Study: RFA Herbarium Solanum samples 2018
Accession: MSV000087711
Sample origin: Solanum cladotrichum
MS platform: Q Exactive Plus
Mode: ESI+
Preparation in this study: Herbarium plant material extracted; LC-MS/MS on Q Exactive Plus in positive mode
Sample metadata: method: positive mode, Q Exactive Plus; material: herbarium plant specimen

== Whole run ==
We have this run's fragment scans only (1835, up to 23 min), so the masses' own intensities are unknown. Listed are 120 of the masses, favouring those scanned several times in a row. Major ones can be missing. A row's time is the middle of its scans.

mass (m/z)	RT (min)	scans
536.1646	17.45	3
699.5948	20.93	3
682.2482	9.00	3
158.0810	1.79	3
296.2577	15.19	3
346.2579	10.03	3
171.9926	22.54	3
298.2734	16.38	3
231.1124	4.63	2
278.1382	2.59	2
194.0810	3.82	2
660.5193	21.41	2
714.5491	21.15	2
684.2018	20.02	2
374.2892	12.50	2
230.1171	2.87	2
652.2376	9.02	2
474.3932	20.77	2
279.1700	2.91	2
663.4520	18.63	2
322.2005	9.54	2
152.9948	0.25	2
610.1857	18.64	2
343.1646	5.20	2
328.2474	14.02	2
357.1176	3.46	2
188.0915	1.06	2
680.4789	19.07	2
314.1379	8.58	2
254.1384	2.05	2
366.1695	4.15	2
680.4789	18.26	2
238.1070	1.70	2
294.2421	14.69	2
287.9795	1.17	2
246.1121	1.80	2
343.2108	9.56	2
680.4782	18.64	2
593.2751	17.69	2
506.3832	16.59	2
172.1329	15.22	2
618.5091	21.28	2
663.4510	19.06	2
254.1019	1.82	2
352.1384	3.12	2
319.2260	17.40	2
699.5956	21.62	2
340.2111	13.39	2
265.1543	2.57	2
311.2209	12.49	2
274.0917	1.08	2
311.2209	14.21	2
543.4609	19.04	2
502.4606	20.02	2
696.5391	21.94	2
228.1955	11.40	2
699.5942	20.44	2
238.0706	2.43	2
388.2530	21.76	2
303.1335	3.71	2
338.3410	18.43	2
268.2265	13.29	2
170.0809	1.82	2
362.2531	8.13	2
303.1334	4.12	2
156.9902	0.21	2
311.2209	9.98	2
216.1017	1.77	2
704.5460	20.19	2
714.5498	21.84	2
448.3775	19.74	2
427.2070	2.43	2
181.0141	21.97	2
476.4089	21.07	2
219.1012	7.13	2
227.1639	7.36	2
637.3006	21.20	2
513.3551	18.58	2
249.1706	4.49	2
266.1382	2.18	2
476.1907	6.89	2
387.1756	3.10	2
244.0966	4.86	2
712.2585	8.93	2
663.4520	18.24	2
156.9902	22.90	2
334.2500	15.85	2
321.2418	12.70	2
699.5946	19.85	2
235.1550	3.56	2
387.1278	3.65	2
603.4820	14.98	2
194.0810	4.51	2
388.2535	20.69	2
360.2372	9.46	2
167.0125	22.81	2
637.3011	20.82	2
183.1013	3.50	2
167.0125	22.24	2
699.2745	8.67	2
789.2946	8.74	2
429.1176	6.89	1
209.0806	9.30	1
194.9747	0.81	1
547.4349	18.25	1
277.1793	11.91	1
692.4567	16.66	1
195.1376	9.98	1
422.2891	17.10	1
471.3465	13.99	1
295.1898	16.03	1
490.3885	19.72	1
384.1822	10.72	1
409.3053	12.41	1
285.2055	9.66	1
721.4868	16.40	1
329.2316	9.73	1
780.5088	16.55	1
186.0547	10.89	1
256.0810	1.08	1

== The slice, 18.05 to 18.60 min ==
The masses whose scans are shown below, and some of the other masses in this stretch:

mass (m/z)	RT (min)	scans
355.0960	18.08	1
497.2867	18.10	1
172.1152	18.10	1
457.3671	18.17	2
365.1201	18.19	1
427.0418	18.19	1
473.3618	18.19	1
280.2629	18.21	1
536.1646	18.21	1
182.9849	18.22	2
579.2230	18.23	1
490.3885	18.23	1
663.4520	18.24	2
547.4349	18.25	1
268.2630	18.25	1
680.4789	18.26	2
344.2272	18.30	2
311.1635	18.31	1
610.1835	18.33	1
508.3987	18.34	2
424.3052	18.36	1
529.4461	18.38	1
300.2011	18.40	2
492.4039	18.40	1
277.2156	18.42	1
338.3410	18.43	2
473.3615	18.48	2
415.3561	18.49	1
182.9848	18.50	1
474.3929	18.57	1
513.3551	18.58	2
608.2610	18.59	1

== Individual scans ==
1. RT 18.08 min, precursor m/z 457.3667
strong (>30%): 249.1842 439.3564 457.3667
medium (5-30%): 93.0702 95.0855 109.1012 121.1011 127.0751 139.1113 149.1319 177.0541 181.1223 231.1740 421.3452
Level 3: related to the [M+H-H2O]+ ion of Panaxadiol, CC1(C)CCCC(C)(C2CCC3(C)C2C(O)CC2C4(C)CCC(O)C(C)(C)C4CCC23C)O1, with +O -H2 (+13.9793 Da). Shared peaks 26, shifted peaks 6. Ion formula C30H49O3+. The scaffold is a hypothesis.
Peak assignments: 93.0702 C7H9+; 95.0855 C7H11+; 109.1012 C8H13+; 121.1011 C9H13+; 139.1113 C9H15O+; 149.1319 C11H17+; 231.1740 C16H23O+; 249.1842 C16H25O2+; 421.3452 C30H45O+ (2 H2O lost); 439.3564 C30H47O2+ (H2O lost); 457.3667 C30H49O3+ (precursor)

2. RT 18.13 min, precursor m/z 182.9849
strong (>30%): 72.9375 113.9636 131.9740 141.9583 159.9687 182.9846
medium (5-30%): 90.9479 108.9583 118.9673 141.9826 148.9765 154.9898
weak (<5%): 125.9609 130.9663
Reads as inorganic or metal-containing ion. Confidence 0.80.

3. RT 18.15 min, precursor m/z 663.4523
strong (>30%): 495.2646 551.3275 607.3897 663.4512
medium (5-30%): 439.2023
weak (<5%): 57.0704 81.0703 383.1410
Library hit: Tris(2,4-di-tert-butylphenyl)phosphate; C42H63O4P; [M+H]+; CC(C)(C)c1ccc(OP(=O)(Oc2ccc(C(C)(C)C)cc2C(C)(C)C)Oc2ccc(C(C)(C)C)cc2C(C)(C)C)c(C(C)(C)C)c1. Stereochemistry is not determined.
Peak assignments: 383.1410 C22H24O4P+; 439.2023 C26H32O4P+; 495.2646 C30H40O4P+; 551.3275 C34H48O4P+; 607.3897 C38H56O4P+ (C4H8 lost); 663.4512 C42H64O4P+ (precursor)

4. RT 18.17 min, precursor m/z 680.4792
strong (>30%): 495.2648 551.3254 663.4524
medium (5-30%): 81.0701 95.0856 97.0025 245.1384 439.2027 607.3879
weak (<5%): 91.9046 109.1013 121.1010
Appears at about the same time as scan 3, and the two masses fit one molecule, C42H63O4P, as [M+H]+ there and [M+NH4]+ here. [M+NH4]+ of C42H63O4P, probably Tris(2,4-di-tert-butylphenyl)phosphate, CC(C)(C)c1ccc(OP(=O)(Oc2ccc(C(C)(C)C)cc2C(C)(C)C)Oc2ccc(C(C)(C)C)cc2C(C)(C)C)c(C(C)(C)C)c1. Confidence 0.71. Likely class: Organic phosphoric acids and derivatives.
Peak assignments: 81.0701 C6H9+; 95.0856 C7H11+; 109.1013 C8H13+; 121.1010 C9H13+; 439.2027 C26H32O4P+; 495.2648 C30H40O4P+; 663.4524 C42H64O4P+ (NH3 lost)
Chance of each structure for C42H63O4P [M+NH4]+: 0.71 Tris(2,4-di-tert-butylphenyl)phosphate, CC(C)(C)c1ccc(OP(=O)(Oc2ccc(C(C)(C)C)cc2C(C)(C)C)Oc2ccc(C(C)(C)C)cc2C(C)(C)C)c(C(C)(C)C)c1; 0.04 tris(3,5-ditert-butylphenyl) phosphate, CC(C)(C)c1cc(OP(=O)(Oc2cc(C(C)(C)C)cc(C(C)(C)C)c2)Oc2cc(C(C)(C)C)cc(C(C)(C)C)c2)cc(C(C)(C)C)c1; 0.25 not listed

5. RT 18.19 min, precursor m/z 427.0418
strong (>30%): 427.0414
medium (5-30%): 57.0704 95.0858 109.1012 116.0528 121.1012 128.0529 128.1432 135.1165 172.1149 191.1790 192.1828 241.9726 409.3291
Small ions: 135.1165 C10H15+, 128.1432 C8H18N+, 121.1012 C9H13+, 109.1012 C8H13+, 95.0858 C7H11+.

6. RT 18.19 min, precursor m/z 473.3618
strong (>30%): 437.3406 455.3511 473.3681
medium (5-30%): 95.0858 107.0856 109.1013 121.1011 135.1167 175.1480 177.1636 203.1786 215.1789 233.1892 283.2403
Precursor loses H2O to 455.3511, 2 H2O to 437.3406. Small ions: 135.1167 C10H15+, 121.1011 C9H13+, 109.1013 C8H13+, 107.0856 C8H11+, 95.0858 C7H11+.

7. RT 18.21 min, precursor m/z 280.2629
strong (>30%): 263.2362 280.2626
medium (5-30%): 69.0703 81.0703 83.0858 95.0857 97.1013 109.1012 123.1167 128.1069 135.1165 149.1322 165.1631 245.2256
Tentatively the lipid FA 18:2 amide (C18H33NO, [M+H]+). Confidence 0.66.
Peak assignments: 69.0703 C5H9+; 81.0703 C6H9+; 83.0858 C6H11+; 95.0857 C7H11+; 97.1013 C7H13+; 109.1012 C8H13+; 123.1167 C9H15+; 128.1069 C7H14NO+; 135.1165 C10H15+; 149.1322 C11H17+; 165.1631 C12H21+; 245.2256 C18H29+ (H2O + NH3 lost); 263.2362 C18H31O+ (NH3 lost); 280.2626 C18H34NO+ (precursor)

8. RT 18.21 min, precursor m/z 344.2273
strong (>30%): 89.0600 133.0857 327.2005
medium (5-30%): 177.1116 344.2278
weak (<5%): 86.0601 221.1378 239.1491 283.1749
Best structure, with high confidence: heptaethylene glycol, OCCOCCOCCOCCOCCOCCOCCO (C14H30O8, [M+NH4]+). Confidence 0.94. Likely class: Organooxygen compounds.
Peak assignments: 89.0600 C4H9O2+; 133.0857 C6H13O3+; 177.1116 C8H17O4+; 327.2005 C14H31O8+ (NH3 lost); 344.2278 C14H34NO8+ (precursor)
Chance of each structure for C14H30O8 [M+NH4]+: 0.94 heptaethylene glycol, OCCOCCOCCOCCOCCOCCOCCO; 0.06 not listed

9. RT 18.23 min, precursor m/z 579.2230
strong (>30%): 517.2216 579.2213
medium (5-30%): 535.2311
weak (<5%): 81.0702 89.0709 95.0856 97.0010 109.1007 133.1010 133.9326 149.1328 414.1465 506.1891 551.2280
Small ions: 133.1010 C10H13+, 109.1007 C8H13+, 95.0856 C7H11+, 89.0709 C3H9N2O+, 81.0702 C6H9+.

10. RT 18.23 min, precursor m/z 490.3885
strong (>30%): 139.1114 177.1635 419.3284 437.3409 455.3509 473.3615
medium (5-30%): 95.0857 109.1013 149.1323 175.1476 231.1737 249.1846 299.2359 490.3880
Ion formula C30H52NO4+; adduct and structure open. Confidence 1.00.
Peak assignments: 95.0857 C7H11+; 109.1013 C8H13+; 139.1114 C9H15O+; 149.1323 C11H17+; 175.1476 C13H19+; 177.1635 C13H21+; 231.1737 C16H23O+; 249.1846 C16H25O2+; 299.2359 C21H31O+; 437.3409 C30H45O2+ (2 H2O + NH3 lost); 455.3509 C30H47O3+ (H2O + NH3 lost); 473.3615 C30H49O4+ (NH3 lost); 490.3880 C30H52NO4+ (precursor)

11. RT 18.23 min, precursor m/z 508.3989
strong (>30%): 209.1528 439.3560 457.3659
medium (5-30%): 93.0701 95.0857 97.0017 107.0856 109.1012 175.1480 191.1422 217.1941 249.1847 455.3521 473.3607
Ion formula probably C30H54NO5+. Confidence 0.84.
Peak assignments: 93.0701 C7H9+; 95.0857 C7H11+; 107.0856 C8H11+; 109.1012 C8H13+; 175.1480 C13H19+; 191.1422 C13H19O+; 209.1528 C13H21O2+; 217.1941 C16H25+; 249.1847 C16H25O2+; 455.3521 C30H47O3+ (2 H2O + NH3 lost); 473.3607 C30H49O4+ (H2O + NH3 lost)

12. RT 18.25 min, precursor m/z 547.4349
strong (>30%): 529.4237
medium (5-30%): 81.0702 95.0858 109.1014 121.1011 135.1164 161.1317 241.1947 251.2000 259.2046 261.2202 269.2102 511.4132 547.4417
Ion formula C34H59O5+; adduct and structure open. Confidence 0.98.
Peak assignments: 81.0702 C6H9+; 95.0858 C7H11+; 109.1014 C8H13+; 121.1011 C9H13+; 135.1164 C10H15+; 161.1317 C12H17+; 241.1947 C18H25+; 251.2000 C16H27O2+; 259.2046 C18H27O+; 261.2202 C18H29O+; 269.2102 C16H29O3+; 511.4132 C34H55O3+ (2 H2O lost); 529.4237 C34H57O4+ (H2O lost)

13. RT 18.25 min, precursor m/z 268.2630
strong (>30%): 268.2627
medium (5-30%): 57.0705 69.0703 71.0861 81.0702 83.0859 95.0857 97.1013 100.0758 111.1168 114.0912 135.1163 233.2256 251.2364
Ion formula C17H34NO+; adduct and structure open. Confidence 1.00. Likely class: Fatty Acyls.
Peak assignments: 57.0705 C4H9+; 69.0703 C5H9+; 71.0861 C5H11+; 81.0702 C6H9+; 83.0859 C6H11+; 95.0857 C7H11+; 97.1013 C7H13+; 100.0758 C5H10NO+; 111.1168 C8H15+; 114.0912 C6H12NO+; 135.1163 C10H15+; 233.2256 C17H29+ (H2O + NH3 lost); 251.2364 C17H31O+ (NH3 lost); 268.2627 C17H34NO+ (precursor)

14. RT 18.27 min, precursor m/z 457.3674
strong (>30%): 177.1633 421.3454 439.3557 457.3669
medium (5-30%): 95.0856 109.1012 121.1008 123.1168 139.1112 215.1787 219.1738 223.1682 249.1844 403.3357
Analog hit: Panaxadiol | CC1(C)CCCC(C)(C2CCC3(C)C2C(O)CC2C4(C)CCC(O)C(C)(C)C4CCC23C)O1 | [M+H-H2O]+ | delta +13.9793 | +O -H2. (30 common, 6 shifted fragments) Ion formula C30H49O3+. Treat the relationship as a lead only.
Peak assignments: 95.0856 C7H11+; 109.1012 C8H13+; 121.1008 C9H13+; 123.1168 C9H15+; 139.1112 C9H15O+; 177.1633 C13H21+; 215.1787 C16H23+; 249.1844 C16H25O2+; 421.3454 C30H45O+ (2 H2O lost); 439.3557 C30H47O2+ (H2O lost); 457.3669 C30H49O3+ (precursor)

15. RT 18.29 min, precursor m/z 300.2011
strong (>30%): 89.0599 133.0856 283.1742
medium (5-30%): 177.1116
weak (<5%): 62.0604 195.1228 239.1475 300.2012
Best structure, with high confidence: Hexaethylene glycol, OCCOCCOCCOCCOCCOCCO (C12H26O7, [M+NH4]+). Confidence 0.94. Likely class: Organooxygen compounds.
Peak assignments: 89.0599 C4H9O2+; 133.0856 C6H13O3+; 283.1742 C12H27O7+ (NH3 lost); 300.2012 C12H30NO7+ (precursor)
Chance of each structure for C12H26O7 [M+NH4]+: 0.94 Hexaethylene glycol, OCCOCCOCCOCCOCCOCCO; 0.06 not listed

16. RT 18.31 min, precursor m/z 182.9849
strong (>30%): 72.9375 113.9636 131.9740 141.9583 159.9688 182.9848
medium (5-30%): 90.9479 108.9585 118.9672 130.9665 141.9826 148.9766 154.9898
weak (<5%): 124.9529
Reads as inorganic or metal-containing ion. Confidence 0.80.

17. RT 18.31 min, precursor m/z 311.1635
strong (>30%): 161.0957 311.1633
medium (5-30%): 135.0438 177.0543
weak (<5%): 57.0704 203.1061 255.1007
[M+H]+ of Avobenzone (C20H22O3); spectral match. COc1ccc(C(=O)CC(=O)c2ccc(C(C)(C)C)cc2)cc1 Isomers are not excluded.
Peak assignments: 135.0438 C8H7O2+ methylenedioxybenzyl or methoxybenzoyl; 161.0957 C11H13O+; 177.0543 C10H9O3+; 203.1061 C13H15O2+; 255.1007 C16H15O3+ (C4H8 lost); 311.1633 C20H23O3+ (precursor)

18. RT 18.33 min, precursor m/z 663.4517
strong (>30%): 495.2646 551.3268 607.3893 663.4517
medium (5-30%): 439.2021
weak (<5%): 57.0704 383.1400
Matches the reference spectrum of Tris(2,4-di-tert-butylphenyl)phosphate. Formula C42H63O4P, ion [M+H]+, structure CC(C)(C)c1ccc(OP(=O)(Oc2ccc(C(C)(C)C)cc2C(C)(C)C)Oc2ccc(C(C)(C)C)cc2C(C)(C)C)c(C(C)(C)C)c1.
Peak assignments: 383.1400 C22H24O4P+; 439.2021 C26H32O4P+; 495.2646 C30H40O4P+; 551.3268 C34H48O4P+; 607.3893 C38H56O4P+ (C4H8 lost); 663.4517 C42H64O4P+ (precursor)

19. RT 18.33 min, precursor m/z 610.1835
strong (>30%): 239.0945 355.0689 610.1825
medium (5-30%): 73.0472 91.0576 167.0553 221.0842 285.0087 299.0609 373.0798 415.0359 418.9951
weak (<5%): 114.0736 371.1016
Reads as siloxane background ion. Confidence 0.95.

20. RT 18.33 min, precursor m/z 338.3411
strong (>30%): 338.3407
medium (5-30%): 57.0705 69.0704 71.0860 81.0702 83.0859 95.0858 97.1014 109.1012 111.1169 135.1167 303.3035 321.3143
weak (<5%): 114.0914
C22H44NO+; most likely C22H43NO as [M+H]+. No structure assigned. Confidence 0.95.
Peak assignments: 57.0705 C4H9+; 69.0704 C5H9+; 71.0860 C5H11+; 81.0702 C6H9+; 83.0859 C6H11+; 95.0858 C7H11+; 97.1014 C7H13+; 109.1012 C8H13+; 111.1169 C8H15+; 114.0914 C6H12NO+; 135.1167 C10H15+; 303.3035 C22H39+ (H2O + NH3 lost); 321.3143 C22H41O+ (NH3 lost); 338.3407 C22H44NO+ (precursor)

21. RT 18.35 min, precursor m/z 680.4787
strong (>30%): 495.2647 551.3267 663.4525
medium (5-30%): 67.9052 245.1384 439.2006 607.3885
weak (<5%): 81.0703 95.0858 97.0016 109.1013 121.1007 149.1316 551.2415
This mass peaks at the same time as that of scan 3, and together they fit one molecule, C42H63O4P, as [M+H]+ there and [M+NH4]+ here. [M+NH4]+ of C42H63O4P, probably Tris(2,4-di-tert-butylphenyl)phosphate, CC(C)(C)c1ccc(OP(=O)(Oc2ccc(C(C)(C)C)cc2C(C)(C)C)Oc2ccc(C(C)(C)C)cc2C(C)(C)C)c(C(C)(C)C)c1. Confidence 0.71. Likely class: Organic phosphoric acids and derivatives.
Peak assignments: 95.0858 C7H11+; 109.1013 C8H13+; 495.2647 C30H40O4P+; 551.3267 C34H48O4P+; 607.3885 C38H56O4P+ (C4H11N lost); 663.4525 C42H64O4P+ (NH3 lost)
Chance of each structure for C42H63O4P [M+NH4]+: 0.71 Tris(2,4-di-tert-butylphenyl)phosphate, CC(C)(C)c1ccc(OP(=O)(Oc2ccc(C(C)(C)C)cc2C(C)(C)C)Oc2ccc(C(C)(C)C)cc2C(C)(C)C)c(C(C)(C)C)c1; 0.04 tris(3,5-ditert-butylphenyl) phosphate, CC(C)(C)c1cc(OP(=O)(Oc2cc(C(C)(C)C)cc(C(C)(C)C)c2)Oc2cc(C(C)(C)C)cc(C(C)(C)C)c2)cc(C(C)(C)C)c1; 0.25 not listed

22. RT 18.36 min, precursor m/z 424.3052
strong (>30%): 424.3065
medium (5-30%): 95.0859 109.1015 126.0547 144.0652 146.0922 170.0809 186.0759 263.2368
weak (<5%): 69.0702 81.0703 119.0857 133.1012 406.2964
Ion formula probably C24H42NO5+. Confidence 0.80.
Peak assignments: 69.0702 C5H9+; 81.0703 C6H9+; 95.0859 C7H11+; 109.1015 C8H13+; 119.0857 C9H11+; 126.0547 C6H8NO2+; 133.1012 C10H13+; 144.0652 C6H10NO3+; 170.0809 C8H12NO3+; 186.0759 C8H12NO4+; 263.2368 C18H31O+; 424.3065 C24H42NO5+ (precursor)

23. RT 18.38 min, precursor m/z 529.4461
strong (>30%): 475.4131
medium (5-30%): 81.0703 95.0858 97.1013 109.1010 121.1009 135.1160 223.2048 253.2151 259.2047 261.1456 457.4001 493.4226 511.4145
Small ions: 121.1009 C9H13+, 109.1010 C8H13+, 97.1013 C7H13+, 95.0858 C7H11+, 81.0703 C6H9+. Ranked ion formulas (unconfirmed): C31H61O6+ 0.45.

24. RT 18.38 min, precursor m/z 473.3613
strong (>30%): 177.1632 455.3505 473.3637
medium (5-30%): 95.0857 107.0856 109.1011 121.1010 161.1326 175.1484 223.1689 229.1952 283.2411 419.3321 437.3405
Ion formula C30H49O4+; adduct and structure open. Confidence 0.99. Likely class: Prenol lipids.
Peak assignments: 95.0857 C7H11+; 107.0856 C8H11+; 109.1011 C8H13+; 121.1010 C9H13+; 161.1326 C12H17+; 175.1484 C13H19+; 177.1632 C13H21+; 223.1689 C14H23O2+; 229.1952 C17H25+; 283.2411 C21H31+; 437.3405 C30H45O2+ (2 H2O lost); 455.3505 C30H47O3+ (H2O lost); 473.3637 C30H49O4+ (precursor)

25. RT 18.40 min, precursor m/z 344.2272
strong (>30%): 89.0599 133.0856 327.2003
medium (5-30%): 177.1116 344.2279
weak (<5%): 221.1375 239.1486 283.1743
Best structure, with high confidence: heptaethylene glycol, OCCOCCOCCOCCOCCOCCOCCO (C14H30O8, [M+NH4]+). Confidence 0.95. Likely class: Organooxygen compounds.
Peak assignments: 89.0599 C4H9O2+; 133.0856 C6H13O3+; 177.1116 C8H17O4+; 327.2003 C14H31O8+ (NH3 lost); 344.2279 C14H34NO8+ (precursor)
Chance of each structure for C14H30O8 [M+NH4]+: 0.95 heptaethylene glycol, OCCOCCOCCOCCOCCOCCOCCO; 0.05 not listed

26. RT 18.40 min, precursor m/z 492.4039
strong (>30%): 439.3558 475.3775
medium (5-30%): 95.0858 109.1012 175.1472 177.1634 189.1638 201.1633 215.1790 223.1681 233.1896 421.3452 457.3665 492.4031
Ion formula C30H54NO4+; adduct and structure open. Confidence 1.00.
Peak assignments: 95.0858 C7H11+; 109.1012 C8H13+; 175.1472 C13H19+; 177.1634 C13H21+; 189.1638 C14H21+; 201.1633 C15H21+; 215.1790 C16H23+; 223.1681 C14H23O2+; 233.1896 C16H25O+; 421.3452 C30H45O+; 439.3558 C30H47O2+ (2 H2O + NH3 lost); 457.3665 C30H49O3+ (H2O + NH3 lost); 475.3775 C30H51O4+ (NH3 lost); 492.4031 C30H54NO4+ (precursor)

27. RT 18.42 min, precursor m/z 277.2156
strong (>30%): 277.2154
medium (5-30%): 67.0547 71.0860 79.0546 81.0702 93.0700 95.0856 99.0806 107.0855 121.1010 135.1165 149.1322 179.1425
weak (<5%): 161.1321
Ion formula C18H29O2+; adduct and structure open. Confidence 1.00.
Peak assignments: 67.0547 C5H7+; 71.0860 C5H11+; 79.0546 C6H7+; 81.0702 C6H9+; 93.0700 C7H9+; 95.0856 C7H11+; 99.0806 C6H11O+; 107.0855 C8H11+; 121.1010 C9H13+; 135.1165 C10H15+; 149.1322 C11H17+; 161.1321 C12H17+; 179.1425 C12H19O+ (C6H10O lost); 277.2154 C18H29O2+ (precursor)

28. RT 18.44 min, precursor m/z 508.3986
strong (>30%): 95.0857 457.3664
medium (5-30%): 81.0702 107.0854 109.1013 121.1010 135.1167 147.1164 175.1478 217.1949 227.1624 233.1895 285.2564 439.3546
Ion formula probably C30H54NO5+. Confidence 0.84.
Peak assignments: 81.0702 C6H9+; 95.0857 C7H11+; 107.0854 C8H11+; 109.1013 C8H13+; 121.1010 C9H13+; 135.1167 C10H15+; 147.1164 C11H15+; 175.1478 C13H19+; 217.1949 C16H25+; 233.1895 C16H25O+; 285.2564 C21H33+

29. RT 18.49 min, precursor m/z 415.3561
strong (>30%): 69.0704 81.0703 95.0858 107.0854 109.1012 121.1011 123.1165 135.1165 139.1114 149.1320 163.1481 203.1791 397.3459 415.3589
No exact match. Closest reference: Panaxadiol, CC1(C)CCCC(C)(C2CCC3(C)C2C(O)CC2C4(C)CCC(O)C(C)(C)C4CCC23C)O1 ([M+H-H2O]+ 443.3884), shifted by -28.0313 (-C2H4). 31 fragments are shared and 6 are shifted. Ion formula C28H47O2+. The formula is firmer than the structure.
Peak assignments: 69.0704 C5H9+; 81.0703 C6H9+; 95.0858 C7H11+; 107.0854 C8H11+; 109.1012 C8H13+; 121.1011 C9H13+; 123.1165 C9H15+; 135.1165 C10H15+; 139.1114 C9H15O+; 149.1320 C11H17+; 163.1481 C12H19+; 203.1791 C15H23+; 397.3459 C28H45O+ (H2O lost); 415.3589 C28H47O2+ (precursor)

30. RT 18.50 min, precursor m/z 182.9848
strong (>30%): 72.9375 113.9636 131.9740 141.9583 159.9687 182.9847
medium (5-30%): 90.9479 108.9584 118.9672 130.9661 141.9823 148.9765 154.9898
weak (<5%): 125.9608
Reads as inorganic or metal-containing ion. Confidence 0.80.

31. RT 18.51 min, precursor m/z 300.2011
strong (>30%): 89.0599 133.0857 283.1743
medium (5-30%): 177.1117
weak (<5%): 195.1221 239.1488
Best structure, with high confidence: Hexaethylene glycol, OCCOCCOCCOCCOCCOCCO (C12H26O7, [M+NH4]+). Confidence 0.94. Likely class: Organooxygen compounds.
Peak assignments: 89.0599 C4H9O2+; 133.0857 C6H13O3+; 283.1743 C12H27O7+ (NH3 lost)
Chance of each structure for C12H26O7 [M+NH4]+: 0.94 Hexaethylene glycol, OCCOCCOCCOCCOCCOCCO; 0.06 not listed

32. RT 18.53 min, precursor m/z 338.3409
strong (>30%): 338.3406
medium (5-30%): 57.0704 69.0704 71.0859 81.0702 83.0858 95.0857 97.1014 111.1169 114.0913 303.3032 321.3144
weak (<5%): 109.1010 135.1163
Tentatively the lipid FA 22:1 amide (C22H43NO, [M+H]+). Confidence 0.50.
Peak assignments: 57.0704 C4H9+; 69.0704 C5H9+; 71.0859 C5H11+; 81.0702 C6H9+; 83.0858 C6H11+; 95.0857 C7H11+; 97.1014 C7H13+; 109.1010 C8H13+; 111.1169 C8H15+; 114.0913 C6H12NO+; 135.1163 C10H15+; 321.3144 C22H41O+ (NH3 lost); 338.3406 C22H44NO+ (precursor)

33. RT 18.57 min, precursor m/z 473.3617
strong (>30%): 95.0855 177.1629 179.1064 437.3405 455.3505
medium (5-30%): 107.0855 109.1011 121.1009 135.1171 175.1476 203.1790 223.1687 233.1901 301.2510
Precursor loses H2O to 455.3505, 2 H2O to 437.3405. Small ions: 135.1171 C10H15+, 121.1009 C9H13+, 109.1011 C8H13+, 107.0855 C8H11+, 95.0855 C7H11+.

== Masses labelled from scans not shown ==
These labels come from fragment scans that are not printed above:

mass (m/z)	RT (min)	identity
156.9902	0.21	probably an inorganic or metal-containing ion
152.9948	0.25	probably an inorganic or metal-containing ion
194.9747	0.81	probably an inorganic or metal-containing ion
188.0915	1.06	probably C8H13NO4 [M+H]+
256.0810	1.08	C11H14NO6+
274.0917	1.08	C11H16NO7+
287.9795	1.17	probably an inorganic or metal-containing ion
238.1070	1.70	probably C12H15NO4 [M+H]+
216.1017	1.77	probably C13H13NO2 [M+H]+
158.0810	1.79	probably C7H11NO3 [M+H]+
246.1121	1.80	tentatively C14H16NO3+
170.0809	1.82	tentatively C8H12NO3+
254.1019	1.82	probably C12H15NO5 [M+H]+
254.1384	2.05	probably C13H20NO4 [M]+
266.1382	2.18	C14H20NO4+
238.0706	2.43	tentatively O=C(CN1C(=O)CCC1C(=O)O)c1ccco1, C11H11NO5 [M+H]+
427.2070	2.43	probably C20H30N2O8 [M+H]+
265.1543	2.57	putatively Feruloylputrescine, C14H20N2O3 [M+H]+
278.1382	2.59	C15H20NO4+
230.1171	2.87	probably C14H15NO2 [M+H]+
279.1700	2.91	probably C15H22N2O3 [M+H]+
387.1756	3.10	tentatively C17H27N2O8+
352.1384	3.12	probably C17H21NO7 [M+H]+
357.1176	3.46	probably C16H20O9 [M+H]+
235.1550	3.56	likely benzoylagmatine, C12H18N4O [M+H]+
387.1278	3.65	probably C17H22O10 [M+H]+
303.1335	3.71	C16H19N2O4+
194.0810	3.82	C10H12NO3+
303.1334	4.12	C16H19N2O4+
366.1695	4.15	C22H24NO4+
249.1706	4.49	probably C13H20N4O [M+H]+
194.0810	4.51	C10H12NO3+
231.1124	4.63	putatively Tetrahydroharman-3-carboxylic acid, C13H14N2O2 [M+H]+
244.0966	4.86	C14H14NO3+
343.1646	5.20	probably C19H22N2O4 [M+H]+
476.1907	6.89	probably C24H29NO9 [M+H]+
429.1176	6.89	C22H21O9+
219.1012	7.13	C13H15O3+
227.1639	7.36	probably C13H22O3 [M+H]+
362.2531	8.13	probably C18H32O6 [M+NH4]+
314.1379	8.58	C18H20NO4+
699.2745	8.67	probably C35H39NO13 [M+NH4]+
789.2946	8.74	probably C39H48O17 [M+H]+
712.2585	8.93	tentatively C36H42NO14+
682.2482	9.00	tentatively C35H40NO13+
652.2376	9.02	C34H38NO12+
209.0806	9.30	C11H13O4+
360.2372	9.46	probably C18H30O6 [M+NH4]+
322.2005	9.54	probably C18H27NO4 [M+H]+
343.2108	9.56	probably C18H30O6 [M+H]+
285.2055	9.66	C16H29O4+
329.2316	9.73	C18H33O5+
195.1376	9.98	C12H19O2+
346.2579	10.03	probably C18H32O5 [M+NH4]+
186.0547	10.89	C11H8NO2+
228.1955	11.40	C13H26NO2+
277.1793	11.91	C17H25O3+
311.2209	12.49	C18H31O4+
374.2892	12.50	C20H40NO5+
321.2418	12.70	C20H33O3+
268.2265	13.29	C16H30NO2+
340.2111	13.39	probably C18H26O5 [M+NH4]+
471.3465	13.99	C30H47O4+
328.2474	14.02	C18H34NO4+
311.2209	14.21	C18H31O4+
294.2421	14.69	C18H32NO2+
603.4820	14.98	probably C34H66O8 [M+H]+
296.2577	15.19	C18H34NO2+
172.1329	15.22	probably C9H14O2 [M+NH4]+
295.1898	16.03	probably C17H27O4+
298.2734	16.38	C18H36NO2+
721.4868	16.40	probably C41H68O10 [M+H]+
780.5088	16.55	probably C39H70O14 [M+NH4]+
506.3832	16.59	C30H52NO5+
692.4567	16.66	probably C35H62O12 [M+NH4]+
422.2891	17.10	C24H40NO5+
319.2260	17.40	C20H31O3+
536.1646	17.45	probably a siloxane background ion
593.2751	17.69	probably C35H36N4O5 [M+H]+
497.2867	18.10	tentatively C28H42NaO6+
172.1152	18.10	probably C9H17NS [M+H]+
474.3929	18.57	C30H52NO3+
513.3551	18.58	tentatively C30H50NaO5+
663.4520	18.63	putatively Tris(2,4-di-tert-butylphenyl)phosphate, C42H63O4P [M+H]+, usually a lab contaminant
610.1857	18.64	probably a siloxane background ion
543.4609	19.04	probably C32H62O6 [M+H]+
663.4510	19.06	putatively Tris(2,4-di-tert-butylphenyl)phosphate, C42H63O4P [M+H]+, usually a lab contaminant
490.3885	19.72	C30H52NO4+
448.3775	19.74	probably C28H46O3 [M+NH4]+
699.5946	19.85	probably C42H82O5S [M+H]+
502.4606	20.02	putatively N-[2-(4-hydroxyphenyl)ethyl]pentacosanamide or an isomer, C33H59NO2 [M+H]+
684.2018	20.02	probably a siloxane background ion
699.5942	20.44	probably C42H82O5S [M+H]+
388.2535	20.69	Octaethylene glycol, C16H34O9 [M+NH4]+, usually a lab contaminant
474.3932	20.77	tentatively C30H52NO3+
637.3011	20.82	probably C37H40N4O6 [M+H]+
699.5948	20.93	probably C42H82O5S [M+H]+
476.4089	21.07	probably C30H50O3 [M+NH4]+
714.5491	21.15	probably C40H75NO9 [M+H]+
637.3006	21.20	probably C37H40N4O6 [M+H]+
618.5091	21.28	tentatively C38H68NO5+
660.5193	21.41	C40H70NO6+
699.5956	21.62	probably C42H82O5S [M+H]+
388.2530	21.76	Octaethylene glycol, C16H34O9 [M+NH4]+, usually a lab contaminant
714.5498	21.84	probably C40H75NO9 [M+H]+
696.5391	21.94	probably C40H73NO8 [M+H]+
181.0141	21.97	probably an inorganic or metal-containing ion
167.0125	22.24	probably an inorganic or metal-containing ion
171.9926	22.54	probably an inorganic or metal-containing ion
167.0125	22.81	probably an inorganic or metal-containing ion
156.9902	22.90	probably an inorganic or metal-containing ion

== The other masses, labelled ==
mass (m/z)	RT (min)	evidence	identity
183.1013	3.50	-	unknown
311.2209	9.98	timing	probably [M+H-H2O]+ of the molecule that gives 346.2579 (C18H32O5)
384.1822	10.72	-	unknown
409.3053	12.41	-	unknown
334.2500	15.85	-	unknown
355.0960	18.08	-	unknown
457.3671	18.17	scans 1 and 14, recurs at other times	C30H49O3+ (perhaps background, or a peak's tail)
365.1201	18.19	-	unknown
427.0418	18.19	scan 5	unknown
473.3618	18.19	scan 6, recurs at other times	unknown (perhaps background, or a peak's tail)
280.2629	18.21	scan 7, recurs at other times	tentatively FA 18:2 amide, C18H33NO [M+H]+ (perhaps background, or a peak's tail)
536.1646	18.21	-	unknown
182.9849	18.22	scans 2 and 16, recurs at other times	probably an inorganic or metal-containing ion (perhaps background, or a peak's tail)
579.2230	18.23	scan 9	unknown
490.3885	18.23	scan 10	C30H52NO4+
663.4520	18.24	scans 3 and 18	putatively Tris(2,4-di-tert-butylphenyl)phosphate, C42H63O4P [M+H]+, usually a lab contaminant
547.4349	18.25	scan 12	C34H59O5+
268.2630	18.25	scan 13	C17H34NO+
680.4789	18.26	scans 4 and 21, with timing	probably [M+NH4]+ of the molecule that gives 663.4520 (putatively Tris(2,4-di-tert-butylphenyl)phosphate), usually a lab contaminant
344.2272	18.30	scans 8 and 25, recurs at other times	heptaethylene glycol, C14H30O8 [M+NH4]+, usually a lab contaminant (perhaps background, or a peak's tail)
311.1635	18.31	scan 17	putatively Avobenzone, C20H22O3 [M+H]+
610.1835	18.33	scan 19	probably a siloxane background ion
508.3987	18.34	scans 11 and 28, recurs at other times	tentatively C30H54NO5+ (perhaps background, or a peak's tail)
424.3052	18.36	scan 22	tentatively C24H42NO5+
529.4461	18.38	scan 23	unknown
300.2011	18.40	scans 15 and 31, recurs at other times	Hexaethylene glycol, C12H26O7 [M+NH4]+, usually a lab contaminant (perhaps background, or a peak's tail)
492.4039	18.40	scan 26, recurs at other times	C30H54NO4+ (perhaps background, or a peak's tail)
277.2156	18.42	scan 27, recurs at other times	C18H29O2+ (perhaps background, or a peak's tail)
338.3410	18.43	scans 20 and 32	tentatively FA 22:1 amide, C22H43NO [M+H]+, usually a lab contaminant
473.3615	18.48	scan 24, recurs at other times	C30H49O4+ (perhaps background, or a peak's tail)
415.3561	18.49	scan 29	C28H47O2+
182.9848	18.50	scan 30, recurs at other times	probably an inorganic or metal-containing ion (perhaps background, or a peak's tail)
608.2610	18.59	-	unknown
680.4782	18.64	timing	probably [M+NH4]+ of the molecule that gives 663.4520 (putatively Tris(2,4-di-tert-butylphenyl)phosphate), usually a lab contaminant
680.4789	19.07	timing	probably [M+NH4]+ of the molecule that gives 663.4510 (putatively Tris(2,4-di-tert-butylphenyl)phosphate), usually a lab contaminant
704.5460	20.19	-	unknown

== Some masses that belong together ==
- At 10.03 min, 2 masses probably come from one molecule, C18H32O5: 346.2579 [M+NH4]+ and 311.2209 [M+H-H2O]+.
- At 18.24 min, 2 masses probably come from one molecule, putatively Tris(2,4-di-tert-butylphenyl)phosphate (C42H63O4P), usually a lab contaminant: 663.4520 [M+H]+ and 680.4789 [M+NH4]+.
- At 18.63 min, 2 masses probably come from one molecule, putatively Tris(2,4-di-tert-butylphenyl)phosphate (C42H63O4P), usually a lab contaminant: 663.4520 [M+H]+ and 680.4782 [M+NH4]+.
- At 19.06 min, 2 masses probably come from one molecule, putatively Tris(2,4-di-tert-butylphenyl)phosphate (C42H63O4P), usually a lab contaminant: 663.4510 [M+H]+ and 680.4789 [M+NH4]+.